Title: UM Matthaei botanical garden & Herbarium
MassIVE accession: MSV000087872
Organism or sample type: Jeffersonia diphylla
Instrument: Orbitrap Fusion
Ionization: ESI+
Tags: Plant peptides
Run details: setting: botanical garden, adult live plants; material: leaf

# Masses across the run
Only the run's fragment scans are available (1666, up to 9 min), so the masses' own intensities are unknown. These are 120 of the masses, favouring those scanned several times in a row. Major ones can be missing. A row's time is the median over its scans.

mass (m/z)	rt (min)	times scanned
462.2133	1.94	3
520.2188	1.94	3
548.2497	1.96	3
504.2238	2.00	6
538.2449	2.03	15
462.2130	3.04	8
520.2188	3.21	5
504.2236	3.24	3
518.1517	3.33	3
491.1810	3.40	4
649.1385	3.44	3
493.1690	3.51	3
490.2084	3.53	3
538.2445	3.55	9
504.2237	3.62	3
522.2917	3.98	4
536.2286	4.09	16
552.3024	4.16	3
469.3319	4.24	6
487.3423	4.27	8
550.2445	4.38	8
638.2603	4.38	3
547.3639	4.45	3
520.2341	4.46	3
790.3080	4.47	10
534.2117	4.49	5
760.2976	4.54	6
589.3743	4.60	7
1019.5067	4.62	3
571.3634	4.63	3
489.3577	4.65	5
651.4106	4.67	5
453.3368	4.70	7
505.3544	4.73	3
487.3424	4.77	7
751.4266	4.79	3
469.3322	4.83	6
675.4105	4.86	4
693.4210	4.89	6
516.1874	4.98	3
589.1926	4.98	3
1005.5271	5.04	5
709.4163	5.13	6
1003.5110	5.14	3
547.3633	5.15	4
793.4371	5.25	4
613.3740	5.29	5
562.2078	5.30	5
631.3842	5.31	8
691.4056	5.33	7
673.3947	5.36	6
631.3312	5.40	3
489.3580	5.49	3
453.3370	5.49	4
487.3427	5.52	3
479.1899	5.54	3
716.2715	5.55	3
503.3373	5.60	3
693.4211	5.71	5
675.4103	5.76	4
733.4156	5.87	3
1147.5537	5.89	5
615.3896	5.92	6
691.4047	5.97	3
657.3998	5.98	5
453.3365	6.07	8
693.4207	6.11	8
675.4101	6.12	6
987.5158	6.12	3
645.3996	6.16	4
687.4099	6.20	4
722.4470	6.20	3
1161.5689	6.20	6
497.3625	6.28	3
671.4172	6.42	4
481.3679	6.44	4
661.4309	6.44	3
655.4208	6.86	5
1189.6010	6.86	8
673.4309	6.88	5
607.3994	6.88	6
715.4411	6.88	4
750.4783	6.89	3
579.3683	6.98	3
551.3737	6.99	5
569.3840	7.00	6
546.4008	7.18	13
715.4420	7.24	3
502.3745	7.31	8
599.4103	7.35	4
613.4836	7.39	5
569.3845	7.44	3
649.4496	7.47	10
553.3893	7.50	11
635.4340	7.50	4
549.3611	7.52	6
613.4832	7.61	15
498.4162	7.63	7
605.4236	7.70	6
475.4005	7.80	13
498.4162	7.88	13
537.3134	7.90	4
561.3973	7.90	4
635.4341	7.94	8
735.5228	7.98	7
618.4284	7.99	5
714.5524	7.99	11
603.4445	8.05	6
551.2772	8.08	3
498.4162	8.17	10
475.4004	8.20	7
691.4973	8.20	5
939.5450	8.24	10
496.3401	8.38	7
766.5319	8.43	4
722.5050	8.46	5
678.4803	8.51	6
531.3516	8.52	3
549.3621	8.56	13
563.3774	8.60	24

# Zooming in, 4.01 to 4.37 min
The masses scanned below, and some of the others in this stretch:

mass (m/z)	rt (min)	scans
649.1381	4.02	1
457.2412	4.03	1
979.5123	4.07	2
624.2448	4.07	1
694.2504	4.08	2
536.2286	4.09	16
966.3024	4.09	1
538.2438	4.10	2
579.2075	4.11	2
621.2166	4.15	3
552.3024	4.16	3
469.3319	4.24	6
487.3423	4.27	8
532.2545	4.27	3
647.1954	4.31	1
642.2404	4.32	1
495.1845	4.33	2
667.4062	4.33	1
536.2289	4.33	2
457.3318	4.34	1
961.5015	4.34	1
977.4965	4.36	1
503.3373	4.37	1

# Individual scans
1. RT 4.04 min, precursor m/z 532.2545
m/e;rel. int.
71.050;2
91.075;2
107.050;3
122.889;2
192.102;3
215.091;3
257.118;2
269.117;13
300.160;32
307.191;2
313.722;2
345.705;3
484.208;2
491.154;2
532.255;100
Likely formula C28H37NO9 ([M+H]+, ion C28H38NO9+). Confidence 0.78.
Peak formulas, by exact mass:
- 71.050 = C4H7O+
- 91.075 = C4H11O2+
- 107.050 = C7H7O+
- 192.102 = C11H14NO2+
- 215.091 = C10H15O5+
- 257.118 = C16H17O3+
- 269.117 = C17H17O3+
- 300.160 = C18H22NO3+
- 307.191 = C18H27O4+
- 532.255 = C28H38NO9+ (precursor)

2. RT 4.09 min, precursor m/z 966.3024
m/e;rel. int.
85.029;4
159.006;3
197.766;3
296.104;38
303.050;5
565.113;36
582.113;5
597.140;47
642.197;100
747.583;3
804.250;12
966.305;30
Neutral losses: C6H10O5 to 804.250, C12H20O10 to 642.197. No formula scored well. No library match.

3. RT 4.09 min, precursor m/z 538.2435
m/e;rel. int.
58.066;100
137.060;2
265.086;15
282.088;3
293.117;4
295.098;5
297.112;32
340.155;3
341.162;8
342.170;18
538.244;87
Candidate ion formulas, none certain: C30H36NO8+, score 0.88. Assuming C30H36NO8+: assigned product ions: 342.170 C20H24NO4+, 297.112 C18H17O4+, 295.098 C18H15O4+, 265.086 C17H13O3+, 58.066 C3H8N+. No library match.

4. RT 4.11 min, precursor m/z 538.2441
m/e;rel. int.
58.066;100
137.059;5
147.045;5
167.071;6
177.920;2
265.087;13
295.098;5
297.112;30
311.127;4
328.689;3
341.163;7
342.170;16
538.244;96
Candidate ion formulas, none certain: C30H36NO8+, score 0.73. Assuming C30H36NO8+: fragments: 342.170 C20H24NO4+, 297.112 C18H17O4+, 295.098 C18H15O4+, 265.087 C17H13O3+, 167.071 C9H11O3+, 147.045 C9H7O2+, 137.059 C8H9O2+, 58.066 C3H8N+. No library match.

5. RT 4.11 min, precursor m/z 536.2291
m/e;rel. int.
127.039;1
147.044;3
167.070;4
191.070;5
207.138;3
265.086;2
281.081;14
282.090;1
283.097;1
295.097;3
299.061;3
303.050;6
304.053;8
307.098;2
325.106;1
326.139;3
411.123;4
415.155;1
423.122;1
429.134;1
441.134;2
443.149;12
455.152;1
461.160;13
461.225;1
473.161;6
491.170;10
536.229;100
Likely formula C30H33NO8 ([M+H]+, ion C30H34NO8+). Confidence 0.85.
Peak formulas, by exact mass:
- 127.039 = C6H7O3+
- 147.044 = C9H7O2+
- 167.070 = C9H11O3+
- 191.070 = C11H11O3+
- 207.138 = C13H19O2+
- 265.086 = C17H13O3+
- 281.081 = C17H13O4+
- 282.090 = C20H12NO+
- 283.097 = C17H15O4+
- 295.097 = C18H15O4+
- 303.050 = C15H11O7+
- 307.098 = C19H15O4+
- 325.106 = C19H17O5+
- 326.139 = C19H20NO4+
- 415.155 = C26H23O5+ (loss of C4H11NO3)
- 423.122 = C27H19O5+
- 441.134 = C27H21O6+
- 443.149 = C27H23O6+
- 461.160 = C27H25O7+ (loss of C3H9NO)
- 473.161 = C28H25O7+
- 491.170 = C28H27O8+ (loss of C2H7N)
- 536.229 = C30H34NO8+ (precursor)

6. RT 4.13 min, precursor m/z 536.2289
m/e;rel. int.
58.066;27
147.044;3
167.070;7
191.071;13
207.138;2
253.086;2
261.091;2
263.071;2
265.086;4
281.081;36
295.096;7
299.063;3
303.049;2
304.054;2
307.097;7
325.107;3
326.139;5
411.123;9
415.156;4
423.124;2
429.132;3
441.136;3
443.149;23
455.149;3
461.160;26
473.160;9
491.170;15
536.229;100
Likely formula C30H33NO8 ([M+H]+, ion C30H34NO8+). Confidence 0.85.
Peak formulas, by exact mass:
- 58.066 = C3H8N+
- 147.044 = C9H7O2+
- 167.070 = C9H11O3+
- 191.071 = C11H11O3+
- 207.138 = C13H19O2+
- 253.086 = C16H13O3+
- 261.091 = C18H13O2+
- 263.071 = C17H11O3+
- 265.086 = C17H13O3+
- 281.081 = C17H13O4+
- 295.096 = C18H15O4+
- 303.049 = C15H11O7+
- 307.097 = C19H15O4+
- 325.107 = C19H17O5+
- 326.139 = C19H20NO4+
- 415.156 = C26H23O5+ (loss of C4H11NO3)
- 423.124 = C27H19O5+
- 441.136 = C27H21O6+
- 443.149 = C27H23O6+
- 455.149 = C28H23O6+
- 461.160 = C27H25O7+ (loss of C3H9NO)
- 473.160 = C28H25O7+
- 491.170 = C28H27O8+ (loss of C2H7N)
- 536.229 = C30H34NO8+ (precursor)

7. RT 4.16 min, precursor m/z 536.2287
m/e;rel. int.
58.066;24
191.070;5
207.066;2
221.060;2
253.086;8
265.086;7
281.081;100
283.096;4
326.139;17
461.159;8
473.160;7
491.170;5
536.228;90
Best ion formula, uncertain: C30H34NO8+. Confidence 0.76.
Peak formulas, by exact mass:
- 58.066 = C3H8N+
- 191.070 = C11H11O3+
- 253.086 = C16H13O3+
- 265.086 = C17H13O3+
- 281.081 = C17H13O4+
- 283.096 = C17H15O4+
- 326.139 = C19H20NO4+
- 461.159 = C27H25O7+ (loss of C3H9NO)
- 473.160 = C28H25O7+
- 491.170 = C28H27O8+ (loss of C2H7N)
- 536.228 = C30H34NO8+ (precursor)

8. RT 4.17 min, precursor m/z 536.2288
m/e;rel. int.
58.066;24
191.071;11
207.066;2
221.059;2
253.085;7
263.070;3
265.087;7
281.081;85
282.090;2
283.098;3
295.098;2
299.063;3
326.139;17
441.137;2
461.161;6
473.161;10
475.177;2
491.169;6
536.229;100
Best ion formula, uncertain: C30H34NO8+. Confidence 0.76.
Peak formulas, by exact mass:
- 58.066 = C3H8N+
- 191.071 = C11H11O3+
- 253.085 = C16H13O3+
- 265.087 = C17H13O3+
- 281.081 = C17H13O4+
- 326.139 = C19H20NO4+
- 461.161 = C27H25O7+ (loss of C3H9NO)
- 473.161 = C28H25O7+
- 491.169 = C28H27O8+ (loss of C2H7N)
- 536.229 = C30H34NO8+ (precursor)

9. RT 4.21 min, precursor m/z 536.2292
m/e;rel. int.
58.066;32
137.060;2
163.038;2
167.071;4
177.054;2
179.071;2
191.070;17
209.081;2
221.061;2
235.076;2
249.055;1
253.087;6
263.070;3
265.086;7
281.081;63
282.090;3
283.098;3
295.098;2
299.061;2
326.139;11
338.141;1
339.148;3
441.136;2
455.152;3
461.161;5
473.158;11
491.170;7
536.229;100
Best ion formula, uncertain: C30H34NO8+. Confidence 0.76.
Peak formulas, by exact mass:
- 58.066 = C3H8N+
- 167.071 = C9H11O3+
- 191.070 = C11H11O3+
- 253.087 = C16H13O3+
- 263.070 = C17H11O3+
- 265.086 = C17H13O3+
- 281.081 = C17H13O4+
- 283.098 = C17H15O4+
- 326.139 = C19H20NO4+
- 455.152 = C28H23O6+
- 461.161 = C27H25O7+ (loss of C3H9NO)
- 473.158 = C28H25O7+
- 491.170 = C28H27O8+ (loss of C2H7N)
- 536.229 = C30H34NO8+ (precursor)

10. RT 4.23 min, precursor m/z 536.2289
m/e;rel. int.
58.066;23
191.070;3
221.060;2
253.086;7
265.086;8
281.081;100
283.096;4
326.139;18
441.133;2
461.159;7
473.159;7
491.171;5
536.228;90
Best ion formula, uncertain: C30H34NO8+. Confidence 0.76.
Peak formulas, by exact mass:
- 58.066 = C3H8N+
- 253.086 = C16H13O3+
- 265.086 = C17H13O3+
- 281.081 = C17H13O4+
- 326.139 = C19H20NO4+
- 461.159 = C27H25O7+ (loss of C3H9NO)
- 473.159 = C28H25O7+
- 491.171 = C28H27O8+ (loss of C2H7N)
- 536.228 = C30H34NO8+ (precursor)

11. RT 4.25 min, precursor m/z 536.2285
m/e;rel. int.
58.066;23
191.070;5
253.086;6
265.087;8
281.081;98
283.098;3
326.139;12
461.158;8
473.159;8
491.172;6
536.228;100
Best ion formula, uncertain: C30H34NO8+. Confidence 0.76.
Peak formulas, by exact mass:
- 58.066 = C3H8N+
- 191.070 = C11H11O3+
- 253.086 = C16H13O3+
- 265.087 = C17H13O3+
- 281.081 = C17H13O4+
- 326.139 = C19H20NO4+
- 461.158 = C27H25O7+ (loss of C3H9NO)
- 473.159 = C28H25O7+
- 491.172 = C28H27O8+ (loss of C2H7N)
- 536.228 = C30H34NO8+ (precursor)

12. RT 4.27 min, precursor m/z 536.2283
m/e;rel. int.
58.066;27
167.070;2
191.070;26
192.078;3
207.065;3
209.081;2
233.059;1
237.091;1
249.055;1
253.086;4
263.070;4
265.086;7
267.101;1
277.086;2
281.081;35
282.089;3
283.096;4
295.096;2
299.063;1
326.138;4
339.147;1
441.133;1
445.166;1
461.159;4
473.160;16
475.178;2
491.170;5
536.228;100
Best ion formula, uncertain: C30H34NO8+. Confidence 0.76.
Peak formulas, by exact mass:
- 58.066 = C3H8N+
- 167.070 = C9H11O3+
- 191.070 = C11H11O3+
- 207.065 = C11H11O4+
- 209.081 = C11H13O4+
- 253.086 = C16H13O3+
- 263.070 = C17H11O3+
- 265.086 = C17H13O3+
- 267.101 = C17H15O3+
- 277.086 = C18H13O3+
- 281.081 = C17H13O4+
- 283.096 = C17H15O4+
- 295.096 = C18H15O4+
- 326.138 = C19H20NO4+
- 461.159 = C27H25O7+ (loss of C3H9NO)
- 473.160 = C28H25O7+
- 475.178 = C28H27O7+ (loss of C2H7NO)
- 491.170 = C28H27O8+ (loss of C2H7N)
- 536.228 = C30H34NO8+ (precursor)

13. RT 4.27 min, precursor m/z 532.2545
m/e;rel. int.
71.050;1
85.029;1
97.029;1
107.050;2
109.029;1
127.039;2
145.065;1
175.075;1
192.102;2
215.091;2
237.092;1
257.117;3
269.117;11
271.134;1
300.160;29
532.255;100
Likely formula C28H37NO9 ([M+H]+, ion C28H38NO9+). Confidence 0.79.
Peak formulas, by exact mass:
- 107.050 = C7H7O+
- 109.029 = C6H5O2+
- 127.039 = C6H7O3+
- 192.102 = C11H14NO2+
- 215.091 = C10H15O5+
- 257.117 = C16H17O3+
- 269.117 = C17H17O3+
- 300.160 = C18H22NO3+
- 532.255 = C28H38NO9+ (precursor)

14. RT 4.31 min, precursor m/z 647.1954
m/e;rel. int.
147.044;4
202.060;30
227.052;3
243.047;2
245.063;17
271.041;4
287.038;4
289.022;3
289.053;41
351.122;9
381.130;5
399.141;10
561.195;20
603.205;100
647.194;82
Likely formula C29H36O15 ([M+Na]+, ion C29H36NaO15+). Confidence 0.88.
Ranked candidates for C29H36O15 [M+Na]+:
- COc1cc(C=CCO)ccc1OC(CO)C(O)c1ccc(OC2OC(COC(=O)CC(=O)O)C(O)C(O)C2O)c(OC)c1 (in silico): 15%
- not listed: 85%
Peak formulas, by exact mass:
- 202.060 = C10H11NaO3+•
- 245.063 = C8H14NaO7+
- 271.041 = C9H12NaO8+
- 287.038 = C9H12NaO9+
- 289.053 = C9H14NaO9+
- 381.130 = C20H22NaO6+
- 399.141 = C20H24NaO7+
- 561.195 = C26H34NaO12+ (loss of C3H2O3)
- 603.205 = C28H36NaO13+ (loss of CO2)
- 647.194 = C29H36NaO15+ (precursor)

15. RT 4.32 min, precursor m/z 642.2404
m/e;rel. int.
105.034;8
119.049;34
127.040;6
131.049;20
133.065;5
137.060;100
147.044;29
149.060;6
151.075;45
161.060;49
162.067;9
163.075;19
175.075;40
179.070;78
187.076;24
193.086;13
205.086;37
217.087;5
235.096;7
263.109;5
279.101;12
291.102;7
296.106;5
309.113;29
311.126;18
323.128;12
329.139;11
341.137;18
Comes out with scan 14, and together they fit one molecule, C29H36O15, as [M+Na]+ there and [M+NH4]+ here. The ion is then C29H40NO15+.
Ranked candidates for C29H36O15 [M+NH4]+:
- COc1cc(C(OC2OC(COC(=O)CC(=O)O)C(O)C(O)C2O)C(CO)Oc2ccc(C=CCO)cc2OC)ccc1O (in silico): 11%
- not listed: 89%
Peak formulas, by exact mass:
- 105.034 = C7H5O+
- 119.049 = C8H7O+
- 127.040 = C6H7O3+
- 131.049 = C9H7O+
- 133.065 = C9H9O+
- 137.060 = C8H9O2+
- 147.044 = C9H7O2+
- 149.060 = C9H9O2+
- 151.075 = C9H11O2+
- 161.060 = C10H9O2+
- 163.075 = C10H11O2+
- 175.075 = C11H11O2+
- 179.070 = C10H11O3+
- 187.076 = C12H11O2+
- 193.086 = C11H13O3+
- 205.086 = C12H13O3+
- 217.087 = C13H13O3+
- 235.096 = C13H15O4+
- 279.101 = C18H15O3+
- 291.102 = C19H15O3+
- 296.106 = C21H14NO+
- 309.113 = C19H17O4+
- 311.126 = C19H19O4+
- 323.128 = C20H19O4+
- 329.139 = C19H21O5+
- 341.137 = C20H21O5+

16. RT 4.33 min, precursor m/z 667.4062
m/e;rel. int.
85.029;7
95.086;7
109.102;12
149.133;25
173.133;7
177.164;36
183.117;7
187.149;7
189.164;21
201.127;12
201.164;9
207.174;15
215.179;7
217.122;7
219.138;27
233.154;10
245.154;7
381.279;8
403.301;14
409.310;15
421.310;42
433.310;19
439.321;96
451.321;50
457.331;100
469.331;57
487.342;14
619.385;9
Composition C36H59O11+; not identified further. Confidence 1.00. Likely class: Prenol lipids.
Peak formulas, by exact mass:
- 85.029 = C4H5O2+
- 95.086 = C7H11+
- 109.102 = C8H13+
- 177.164 = C13H21+
- 183.117 = C14H15+
- 201.127 = C14H17O+
- 207.174 = C14H23O+
- 215.179 = C16H23+
- 217.122 = C14H17O2+
- 219.138 = C14H19O2+
- 233.154 = C15H21O2+
- 245.154 = C16H21O2+
- 381.279 = C26H37O2+
- 409.310 = C28H41O2+
- 439.321 = C29H43O3+
- 457.331 = C29H45O4+
- 469.331 = C30H45O4+ (loss of C6H14O7)
- 487.342 = C30H47O5+ (loss of C6H12O6)
- 619.385 = C35H55O9+ (loss of CH4O2)

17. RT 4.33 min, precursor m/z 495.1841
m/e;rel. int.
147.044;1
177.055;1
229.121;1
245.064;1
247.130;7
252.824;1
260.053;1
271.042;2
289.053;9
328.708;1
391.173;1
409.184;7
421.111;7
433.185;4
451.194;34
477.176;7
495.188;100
Neutral losses: H2O to 477.176, CO2 to 451.194, C3H2O3 to 409.184. Candidate ion formulas, none certain: C22H32NaO11+, score 0.89. The first would be C22H32O11 as [M+Na]+. Assuming C22H32NaO11+: fragments: 477.176 C22H30NaO10+, 451.194 C21H32NaO9+, 433.185 C21H30NaO8+, 421.111 C18H22NaO10+, 409.184 C19H30NaO8+, 289.053 C9H14NaO9+, 271.042 C9H12NaO8+, 247.130 C13H20NaO3+, 245.064 C8H14NaO7+. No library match.

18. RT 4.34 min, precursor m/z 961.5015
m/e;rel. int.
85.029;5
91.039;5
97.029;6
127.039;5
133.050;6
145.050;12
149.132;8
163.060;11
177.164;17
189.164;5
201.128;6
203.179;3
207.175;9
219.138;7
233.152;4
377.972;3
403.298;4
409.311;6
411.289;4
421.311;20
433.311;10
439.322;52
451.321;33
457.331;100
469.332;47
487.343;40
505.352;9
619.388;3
Likely formula C47H76O20 ([M+H]+, ion C47H77O20+). Confidence 0.92.
Peak formulas, by exact mass:
- 85.029 = C4H5O2+
- 91.039 = C3H7O3+
- 97.029 = C5H5O2+
- 127.039 = C6H7O3+
- 133.050 = C5H9O4+
- 145.050 = C6H9O4+
- 163.060 = C6H11O5+
- 177.164 = C13H21+
- 201.128 = C14H17O+
- 207.175 = C14H23O+
- 219.138 = C14H19O2+
- 409.311 = C28H41O2+
- 421.311 = C29H41O2+
- 433.311 = C30H41O2+
- 439.322 = C29H43O3+
- 451.321 = C30H43O3+
- 457.331 = C29H45O4+
- 469.332 = C30H45O4+
- 487.343 = C30H47O5+
- 505.352 = C30H49O6+

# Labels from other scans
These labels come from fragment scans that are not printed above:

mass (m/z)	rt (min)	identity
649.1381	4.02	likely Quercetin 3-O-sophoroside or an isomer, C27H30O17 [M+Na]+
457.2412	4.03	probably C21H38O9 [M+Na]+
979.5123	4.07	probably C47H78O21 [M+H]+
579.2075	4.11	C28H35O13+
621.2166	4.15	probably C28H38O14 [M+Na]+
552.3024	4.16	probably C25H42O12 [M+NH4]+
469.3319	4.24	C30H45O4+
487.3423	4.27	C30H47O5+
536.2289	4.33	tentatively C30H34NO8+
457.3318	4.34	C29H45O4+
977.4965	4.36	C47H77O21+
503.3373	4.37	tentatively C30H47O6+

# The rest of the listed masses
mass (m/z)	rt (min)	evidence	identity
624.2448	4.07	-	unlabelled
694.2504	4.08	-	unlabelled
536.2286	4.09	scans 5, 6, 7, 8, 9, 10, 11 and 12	probably C30H33NO8 [M+H]+
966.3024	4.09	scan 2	unlabelled
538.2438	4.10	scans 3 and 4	unlabelled
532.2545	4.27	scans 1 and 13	probably C28H37NO9 [M+H]+
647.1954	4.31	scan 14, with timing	probably [M+Na]+ of the molecule that gives 642.2404 (C29H36O15)
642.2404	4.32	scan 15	probably C29H36O15 [M+NH4]+
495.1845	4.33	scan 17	unlabelled
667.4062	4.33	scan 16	C36H59O11+
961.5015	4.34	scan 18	probably C47H76O20 [M+H]+

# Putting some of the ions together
- At 4.32 min, 2 masses probably come from one molecule, C29H36O15: 642.2404 [M+NH4]+ and 647.1954 [M+Na]+.